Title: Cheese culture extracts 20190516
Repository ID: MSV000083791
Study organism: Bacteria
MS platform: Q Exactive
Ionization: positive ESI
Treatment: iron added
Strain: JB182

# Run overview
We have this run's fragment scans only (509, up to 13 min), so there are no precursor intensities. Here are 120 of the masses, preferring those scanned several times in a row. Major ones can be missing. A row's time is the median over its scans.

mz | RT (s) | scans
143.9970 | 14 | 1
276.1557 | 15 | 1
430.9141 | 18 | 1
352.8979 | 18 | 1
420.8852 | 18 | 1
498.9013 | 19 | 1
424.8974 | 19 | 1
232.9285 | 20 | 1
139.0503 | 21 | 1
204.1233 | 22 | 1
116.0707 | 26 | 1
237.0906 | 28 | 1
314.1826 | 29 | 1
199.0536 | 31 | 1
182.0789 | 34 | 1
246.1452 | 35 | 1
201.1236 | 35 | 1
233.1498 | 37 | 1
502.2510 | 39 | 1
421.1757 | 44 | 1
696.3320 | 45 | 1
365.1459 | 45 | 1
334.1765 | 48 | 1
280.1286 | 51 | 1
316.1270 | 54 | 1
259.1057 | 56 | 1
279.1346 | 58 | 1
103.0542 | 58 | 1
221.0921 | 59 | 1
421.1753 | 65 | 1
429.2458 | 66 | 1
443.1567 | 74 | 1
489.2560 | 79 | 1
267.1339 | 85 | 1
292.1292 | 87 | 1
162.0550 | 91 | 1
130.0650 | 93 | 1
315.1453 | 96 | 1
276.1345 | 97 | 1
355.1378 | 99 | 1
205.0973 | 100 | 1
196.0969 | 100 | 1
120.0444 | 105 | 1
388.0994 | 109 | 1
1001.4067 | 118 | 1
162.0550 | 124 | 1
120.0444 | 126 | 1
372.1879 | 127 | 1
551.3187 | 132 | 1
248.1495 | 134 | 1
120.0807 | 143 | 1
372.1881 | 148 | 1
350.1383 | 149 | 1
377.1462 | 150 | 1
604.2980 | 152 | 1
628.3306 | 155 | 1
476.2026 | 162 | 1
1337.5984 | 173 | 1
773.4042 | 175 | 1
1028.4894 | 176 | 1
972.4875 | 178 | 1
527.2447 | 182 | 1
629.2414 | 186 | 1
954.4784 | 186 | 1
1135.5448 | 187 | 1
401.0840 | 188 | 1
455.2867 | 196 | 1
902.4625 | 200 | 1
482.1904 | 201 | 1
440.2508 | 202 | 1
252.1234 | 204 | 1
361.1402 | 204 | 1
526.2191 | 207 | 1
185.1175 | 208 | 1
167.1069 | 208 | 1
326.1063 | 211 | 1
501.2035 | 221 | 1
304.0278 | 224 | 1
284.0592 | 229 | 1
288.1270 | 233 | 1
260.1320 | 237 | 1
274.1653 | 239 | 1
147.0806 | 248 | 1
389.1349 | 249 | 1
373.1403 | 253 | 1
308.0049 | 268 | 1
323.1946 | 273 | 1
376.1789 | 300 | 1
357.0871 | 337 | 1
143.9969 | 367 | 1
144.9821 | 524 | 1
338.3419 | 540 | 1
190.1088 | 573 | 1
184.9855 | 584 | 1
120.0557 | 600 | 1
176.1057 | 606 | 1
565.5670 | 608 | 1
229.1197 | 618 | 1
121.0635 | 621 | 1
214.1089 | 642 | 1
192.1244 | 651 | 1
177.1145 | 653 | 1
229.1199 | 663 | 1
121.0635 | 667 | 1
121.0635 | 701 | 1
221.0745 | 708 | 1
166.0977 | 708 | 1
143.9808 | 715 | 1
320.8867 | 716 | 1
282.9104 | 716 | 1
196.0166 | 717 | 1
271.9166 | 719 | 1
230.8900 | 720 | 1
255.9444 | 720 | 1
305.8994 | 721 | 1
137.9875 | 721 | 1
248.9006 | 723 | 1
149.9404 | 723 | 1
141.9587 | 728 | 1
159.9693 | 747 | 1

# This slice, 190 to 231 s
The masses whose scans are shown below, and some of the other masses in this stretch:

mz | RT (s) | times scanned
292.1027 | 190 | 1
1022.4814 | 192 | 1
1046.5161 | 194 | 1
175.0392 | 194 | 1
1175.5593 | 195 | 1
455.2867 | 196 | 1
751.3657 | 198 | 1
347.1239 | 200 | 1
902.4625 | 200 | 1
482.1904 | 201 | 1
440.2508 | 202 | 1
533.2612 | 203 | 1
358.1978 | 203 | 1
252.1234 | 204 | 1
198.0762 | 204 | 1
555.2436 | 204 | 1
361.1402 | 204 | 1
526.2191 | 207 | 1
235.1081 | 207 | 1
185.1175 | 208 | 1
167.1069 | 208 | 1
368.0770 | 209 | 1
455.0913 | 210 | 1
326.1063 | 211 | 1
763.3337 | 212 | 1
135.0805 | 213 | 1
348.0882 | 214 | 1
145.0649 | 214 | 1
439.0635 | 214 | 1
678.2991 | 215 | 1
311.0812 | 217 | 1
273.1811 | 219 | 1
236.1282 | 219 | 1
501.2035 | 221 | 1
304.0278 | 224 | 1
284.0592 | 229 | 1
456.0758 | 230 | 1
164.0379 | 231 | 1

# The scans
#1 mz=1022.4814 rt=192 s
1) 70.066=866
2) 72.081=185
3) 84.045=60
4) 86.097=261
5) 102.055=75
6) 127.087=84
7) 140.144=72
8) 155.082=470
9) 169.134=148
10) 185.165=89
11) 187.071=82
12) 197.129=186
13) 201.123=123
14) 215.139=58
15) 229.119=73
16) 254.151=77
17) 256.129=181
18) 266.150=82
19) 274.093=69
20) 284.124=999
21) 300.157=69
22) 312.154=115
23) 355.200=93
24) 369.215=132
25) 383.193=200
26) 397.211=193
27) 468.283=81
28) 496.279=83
Fragments with one fitting formula: 169.134 C9H17N2O+, 155.082 C7H11N2O2+, 140.144 C9H18N+, 127.087 C6H11N2O+, 102.055 C4H8NO2+, 86.097 C5H12N+, 84.045 C4H6NO+, 72.081 C4H10N+, 70.066 C4H8N+.

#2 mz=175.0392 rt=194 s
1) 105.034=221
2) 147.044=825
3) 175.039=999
C10H7O3+; most likely C10H6O3 as [M+H]+. No structure assigned.
Fragment ions:
  105.034 = C7H5O+ (loss of C3H2O2)
  147.044 = C9H7O2+ (loss of CO)
  175.039 = precursor
Ranked candidates for C10H6O3 [M+H]+:
  7% cyclopenta[f][1,3]benzodioxol-8-one, O=C1C2=CC=CC2=CC2=C1OCO2
  4% Lawsone, O=C1CC(=O)c2ccccc2C1=O
  3% 5H-naphthalene-1,6,7-trione, O=C1C=C2C(=O)C=CC=C2CC1=O
  86% other

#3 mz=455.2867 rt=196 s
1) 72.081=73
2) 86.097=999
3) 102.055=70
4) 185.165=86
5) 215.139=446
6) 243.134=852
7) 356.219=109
C22H39N4O6+; most likely C22H38N4O6 as [M+H]+. No structure assigned.
Fragment ions:
  72.081 = C4H10N+
  86.097 = C5H12N+
  102.055 = C4H8NO2+
  185.165 = C10H21N2O+
  215.139 = C10H19N2O3+
  243.134 = C11H19N2O4+
  356.219 = C17H30N3O5+ (loss of C5H9NO)
Ranked candidates for C22H38N4O6 [M+H]+:
  5% CCC(C)C1NC(=O)C(CCC(=O)O)NC(=O)C(C(C)CC)NC(=O)C(C(C)C)NC1=O (in silico)
  3% CCC(C)C1NC(=O)C(CCC(=O)O)NC(=O)C(C(C)C)NC(=O)C(C(C)CC)NC1=O (in silico)
  3% CCC(C)C1NC(=O)C(CCC(=O)O)NC(=O)C(CC(C)C)NC(=O)C(C(C)C)NC1=O (in silico)
  89% other

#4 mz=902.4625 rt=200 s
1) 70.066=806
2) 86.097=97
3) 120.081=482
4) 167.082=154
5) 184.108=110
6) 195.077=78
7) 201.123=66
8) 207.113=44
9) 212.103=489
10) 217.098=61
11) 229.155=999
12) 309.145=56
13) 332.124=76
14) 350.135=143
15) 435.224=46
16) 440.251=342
[M+H]+ of C42H63N9O13; a weak lead is CCC(C)C(NC(=O)C1CCCN1C(=O)C(CC(N)=O)NC(=O)C1CCCN1C(=O)C(NC(=O)C(CC(=O)O)NC(=O)C(CO)NC(=O)C(N)Cc1ccccc1)C(C)CC)C(=O)O or something close to it.
Fragment ions:
  70.066 = C4H8N+
  86.097 = C5H12N+
  120.081 = C8H10N+
  167.082 = C8H11N2O2+
  184.108 = C8H14N3O2+
  195.077 = C9H11N2O3+
  201.123 = C9H17N2O3+
  207.113 = C11H15N2O2+
  212.103 = C9H14N3O3+
  217.098 = C12H13N2O2+
  229.155 = C11H21N2O3+
  332.124 = C16H18N3O5+
  350.135 = C16H20N3O6+
Ranked candidates for C42H63N9O13 [M+H]+:
  28% CCC(C)C(NC(=O)C1CCCN1C(=O)C(CC(N)=O)NC(=O)C1CCCN1C(=O)C(NC(=O)C(CC(=O)O)NC(=O)C(CO)NC(=O)C(N)Cc1ccccc1)C(C)CC)C(=O)O
  3% CCC(C)C(NC(=O)C(CC(=O)O)NC(=O)C(CO)NC(=O)C(N)Cc1ccccc1)C(=O)N1CCCC1C(=O)NC(CC(N)=O)C(=O)N1CCCC1C(=O)NC(CC(C)C)C(=O)O (in silico)
  69% other

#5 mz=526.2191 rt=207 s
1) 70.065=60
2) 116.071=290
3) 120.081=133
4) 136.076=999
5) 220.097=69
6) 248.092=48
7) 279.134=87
Tentative formulas, best first: C27H32N3O8+ 0.49. Fragments with one fitting formula: 136.076 C8H10NO+, 120.081 C8H10N+, 116.071 C5H10NO2+, 70.065 C4H8N+.

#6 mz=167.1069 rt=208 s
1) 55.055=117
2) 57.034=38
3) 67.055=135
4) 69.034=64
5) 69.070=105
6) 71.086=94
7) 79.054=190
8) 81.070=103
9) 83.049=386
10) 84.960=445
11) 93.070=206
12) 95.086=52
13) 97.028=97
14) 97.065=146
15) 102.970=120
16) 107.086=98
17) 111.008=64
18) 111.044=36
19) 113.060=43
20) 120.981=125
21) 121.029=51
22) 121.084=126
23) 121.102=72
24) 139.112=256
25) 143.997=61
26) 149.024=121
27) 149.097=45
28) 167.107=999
The ion is C10H15O2+.
Fragment ions:
  55.055 = C4H7+
  57.034 = C3H5O+
  67.055 = C5H7+
  69.034 = C4H5O+ (loss of C6H10O)
  69.070 = C5H9+ (loss of C5H6O2)
  71.086 = C5H11+ (loss of C5H4O2)
  79.054 = C6H7+ (loss of C4H8O2)
  81.070 = C6H9+ (loss of C4H6O2)
  83.049 = C5H7O+ (loss of C5H8O)
  93.070 = C7H9+ (loss of C3H6O2)
  95.086 = C7H11+ (loss of C3H4O2)
  97.028 = C5H5O2+ (loss of C5H10)
  97.065 = C6H9O+ (loss of C4H6O)
  107.086 = C8H11+ (loss of C2H4O2)
  111.044 = C6H7O2+ (loss of C4H8)
  113.060 = C6H9O2+ (loss of C4H6)
  121.102 = C9H13+ (loss of CH2O2)
  139.112 = C9H15O+ (loss of CO)
  149.097 = C10H13O+ (loss of H2O)
  167.107 = precursor

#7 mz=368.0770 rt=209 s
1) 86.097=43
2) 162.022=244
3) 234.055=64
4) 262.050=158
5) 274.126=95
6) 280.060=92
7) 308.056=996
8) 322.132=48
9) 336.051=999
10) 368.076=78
C19H14NO7+; most likely C19H13NO7 as [M+H]+. No structure assigned.
Fragment ions:
  234.055 = C15H8NO2+
  280.060 = C16H10NO4+ (loss of C3H4O3)
  308.056 = C17H10NO5+ (loss of C2H4O2)
  336.051 = C18H10NO6+ (loss of CH4O)
  368.076 = precursor

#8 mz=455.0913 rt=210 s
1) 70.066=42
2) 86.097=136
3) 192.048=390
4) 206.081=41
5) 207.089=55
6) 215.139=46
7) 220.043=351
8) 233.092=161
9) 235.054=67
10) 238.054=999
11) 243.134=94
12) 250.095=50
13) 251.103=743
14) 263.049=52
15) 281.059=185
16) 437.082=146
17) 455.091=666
Tentative formulas, best first: C22H19N2O7S+ 0.74. The first would be C22H18N2O7S as [M+H]+. If C22H19N2O7S+: assigned ions: 437.082 C22H17N2O6S+, 238.054 C11H12NO3S+, 233.092 C12H13N2O3+, 220.043 C11H10NO2S+, 206.081 C11H12NO3+, 192.048 C10H10NOS+, 70.066 C4H8N+. Mass differences fit H2O to 437.082.

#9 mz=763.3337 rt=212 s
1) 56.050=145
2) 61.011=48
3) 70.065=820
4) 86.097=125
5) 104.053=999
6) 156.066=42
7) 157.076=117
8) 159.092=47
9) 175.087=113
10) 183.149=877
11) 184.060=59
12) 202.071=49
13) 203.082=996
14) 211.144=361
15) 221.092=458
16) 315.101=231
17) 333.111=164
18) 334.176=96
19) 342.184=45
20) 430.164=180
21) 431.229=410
Fragments with one fitting formula: 157.076 C10H9N2+, 86.097 C5H12N+, 70.065 C4H8N+, 56.050 C3H6N+.

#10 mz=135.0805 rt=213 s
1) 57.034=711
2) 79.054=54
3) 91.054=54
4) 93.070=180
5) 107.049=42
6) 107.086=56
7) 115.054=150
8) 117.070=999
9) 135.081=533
Tentative composition C9H11O+. The call may need more than this one scan.
Fragment ions:
  57.034 = C3H5O+ (loss of C6H6)
  79.054 = C6H7+ (loss of C3H4O)
  91.054 = C7H7+ (loss of C2H4O)
  93.070 = C7H9+ (loss of C2H2O)
  107.049 = C7H7O+ (loss of C2H4)
  107.086 = C8H11+ (loss of CO)
  117.070 = C9H9+ (loss of H2O)
  135.081 = precursor

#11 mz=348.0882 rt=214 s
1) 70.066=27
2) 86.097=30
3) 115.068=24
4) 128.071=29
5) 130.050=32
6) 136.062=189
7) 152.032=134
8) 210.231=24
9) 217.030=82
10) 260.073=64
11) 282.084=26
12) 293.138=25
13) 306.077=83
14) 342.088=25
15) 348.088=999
C15H19NNaO5S+; most likely C15H19NO5S as [M+Na]+. No structure assigned. Another ion of the same compound would help confirm this.
Fragment ions:
  70.066 = C4H8N+
  86.097 = C5H12N+
  128.071 = C6H10NO2+
  130.050 = C5H8NO3+
  152.032 = C5H7NNaO3+
  217.030 = C10H10NaO2S+
  260.073 = C12H15NNaO2S+ (loss of C3H4O3)
  306.077 = C13H17NNaO4S+ (loss of C2H2O)
  348.088 = precursor

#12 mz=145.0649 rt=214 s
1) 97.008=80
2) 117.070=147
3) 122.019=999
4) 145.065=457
The ion is C10H9O+. This scan alone may not settle the call. Some main peaks are unassigned, so the spectrum may be mixed.

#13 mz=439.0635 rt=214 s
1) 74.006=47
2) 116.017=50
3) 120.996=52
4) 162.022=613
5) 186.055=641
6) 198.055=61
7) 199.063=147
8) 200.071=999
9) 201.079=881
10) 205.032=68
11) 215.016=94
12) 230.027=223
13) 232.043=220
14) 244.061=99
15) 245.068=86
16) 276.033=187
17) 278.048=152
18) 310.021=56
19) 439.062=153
Tentative formulas, best first: C18H19N2O7S2+ 0.78. The first would be C18H18N2O7S2 as [M+H]+. If C18H19N2O7S2+: peaks explained: 310.021 C13H12NO4S2+, 278.048 C13H12NO4S+, 276.033 C13H10NO4S+, 244.061 C13H10NO4+, 232.043 C12H10NO2S+, 230.027 C12H8NO2S+, 205.032 C11H9O2S+, 200.071 C12H10NO2+, 198.055 C12H8NO2+, 186.055 C11H8NO2+, 162.022 C5H8NO3S+, 120.996 C3H5O3S+, 116.017 C4H6NOS+, 74.006 C2H4NS+.

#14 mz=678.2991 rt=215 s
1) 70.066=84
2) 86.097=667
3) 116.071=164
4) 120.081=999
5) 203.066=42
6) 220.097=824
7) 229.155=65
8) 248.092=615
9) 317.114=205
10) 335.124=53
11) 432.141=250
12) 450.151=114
Fragments with one fitting formula: 120.081 C8H10N+, 116.071 C5H10NO2+, 86.097 C5H12N+, 70.066 C4H8N+.

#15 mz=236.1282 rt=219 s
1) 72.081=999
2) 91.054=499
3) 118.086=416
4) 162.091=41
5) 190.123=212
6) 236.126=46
Level 2: C13H17NO3 | [M+H]+ | CC(C)C(NC(=O)Cc1ccccc1)C(=O)O.
Fragment ions:
  72.081 = C4H10N+ valine immonium
  91.054 = C7H7+ benzyl/tropylium
  118.086 = C5H12NO2+
  190.123 = C12H16NO+ (loss of CH2O2)

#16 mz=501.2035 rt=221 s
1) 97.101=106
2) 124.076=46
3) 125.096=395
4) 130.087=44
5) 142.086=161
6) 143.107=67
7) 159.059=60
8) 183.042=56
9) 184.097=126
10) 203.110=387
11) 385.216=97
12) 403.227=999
Mass differences fit H3PO4 to 403.227. Fragments with one fitting formula: 143.107 C8H15O2+, 142.086 C7H12NO2+, 125.096 C8H13O+, 97.101 C7H13+.

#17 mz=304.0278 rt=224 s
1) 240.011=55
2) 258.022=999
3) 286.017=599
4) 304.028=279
C14H10NO5S+; most likely C14H9NO5S as [M+H]+. No structure assigned.
Fragment ions:
  258.022 = C13H8NO3S+ (loss of CH2O2)
  286.017 = C14H8NO4S+ (loss of H2O)
  304.028 = precursor

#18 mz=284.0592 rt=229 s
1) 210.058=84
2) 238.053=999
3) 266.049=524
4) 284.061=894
Tentative formulas, best first: C12H14NO5S+ 0.51. The first would be C12H13NO5S as [M+H]+. If C12H14NO5S+: assigned product ions: 266.049 C12H12NO4S+, 238.053 C11H12NO3S+, 210.058 C10H12NO2S+. Mass differences fit H2O to 266.049, CH2O2 to 238.053.

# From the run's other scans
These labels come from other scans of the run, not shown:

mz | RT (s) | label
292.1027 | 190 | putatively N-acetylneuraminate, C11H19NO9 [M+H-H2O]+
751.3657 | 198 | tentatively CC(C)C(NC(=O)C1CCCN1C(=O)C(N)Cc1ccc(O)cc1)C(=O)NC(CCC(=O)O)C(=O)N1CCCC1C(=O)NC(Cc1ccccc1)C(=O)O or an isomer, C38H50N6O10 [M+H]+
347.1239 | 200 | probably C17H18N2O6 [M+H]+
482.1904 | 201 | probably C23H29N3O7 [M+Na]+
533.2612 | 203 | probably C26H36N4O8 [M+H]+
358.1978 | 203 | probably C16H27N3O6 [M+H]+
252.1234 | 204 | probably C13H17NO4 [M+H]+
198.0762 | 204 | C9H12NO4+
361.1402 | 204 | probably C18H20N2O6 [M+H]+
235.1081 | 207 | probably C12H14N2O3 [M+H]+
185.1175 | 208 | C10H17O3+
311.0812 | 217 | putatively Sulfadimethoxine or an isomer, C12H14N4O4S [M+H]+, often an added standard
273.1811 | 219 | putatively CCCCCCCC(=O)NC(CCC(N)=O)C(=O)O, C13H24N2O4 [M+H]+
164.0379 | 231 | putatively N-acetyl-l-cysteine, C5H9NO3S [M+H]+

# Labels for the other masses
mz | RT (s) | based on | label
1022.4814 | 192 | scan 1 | unlabelled
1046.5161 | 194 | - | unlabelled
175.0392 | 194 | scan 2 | probably C10H6O3 [M+H]+
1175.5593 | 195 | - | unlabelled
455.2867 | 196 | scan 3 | probably C22H38N4O6 [M+H]+
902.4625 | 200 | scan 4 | tentatively CCC(C)C(NC(=O)C1CCCN1C(=O)C(CC(N)=O)NC(=O)C1CCCN1C(=O)C(NC(=O)C(CC(=O)O)NC(=O)C(CO)NC(=O)C(N)Cc1ccccc1)C(C)CC)C(=O)O or an isomer, C42H63N9O13 [M+H]+
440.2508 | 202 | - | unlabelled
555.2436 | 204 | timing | probably [M+Na]+ of the molecule that gives 533.2612 (C26H36N4O8)
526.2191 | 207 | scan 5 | unlabelled
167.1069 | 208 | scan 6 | C10H15O2+
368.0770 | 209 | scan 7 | probably C19H13NO7 [M+H]+
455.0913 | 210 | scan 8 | unlabelled
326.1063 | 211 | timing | probably [M+H]+ of the molecule that gives 348.0882 (C15H19NO5S)
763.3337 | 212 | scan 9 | unlabelled
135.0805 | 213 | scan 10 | tentatively C9H11O+
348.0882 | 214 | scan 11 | probably C15H19NO5S [M+Na]+
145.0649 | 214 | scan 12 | probably C10H9O+ (the spectrum may be mixed)
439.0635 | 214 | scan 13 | unlabelled
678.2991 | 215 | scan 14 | unlabelled
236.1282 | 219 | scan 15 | putatively CC(C)C(NC(=O)Cc1ccccc1)C(=O)O, C13H17NO3 [M+H]+
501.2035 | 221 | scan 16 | unlabelled
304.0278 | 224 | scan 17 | probably C14H9NO5S [M+H]+
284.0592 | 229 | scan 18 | unlabelled
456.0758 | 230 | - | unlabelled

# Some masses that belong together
- At 203 s, 2 masses probably come from one molecule, C26H36N4O8: 533.2612 [M+H]+ and 555.2436 [M+Na]+.
- At 214 s, 2 masses probably come from one molecule, C15H19NO5S: 348.0882 [M+Na]+ and 326.1063 [M+H]+.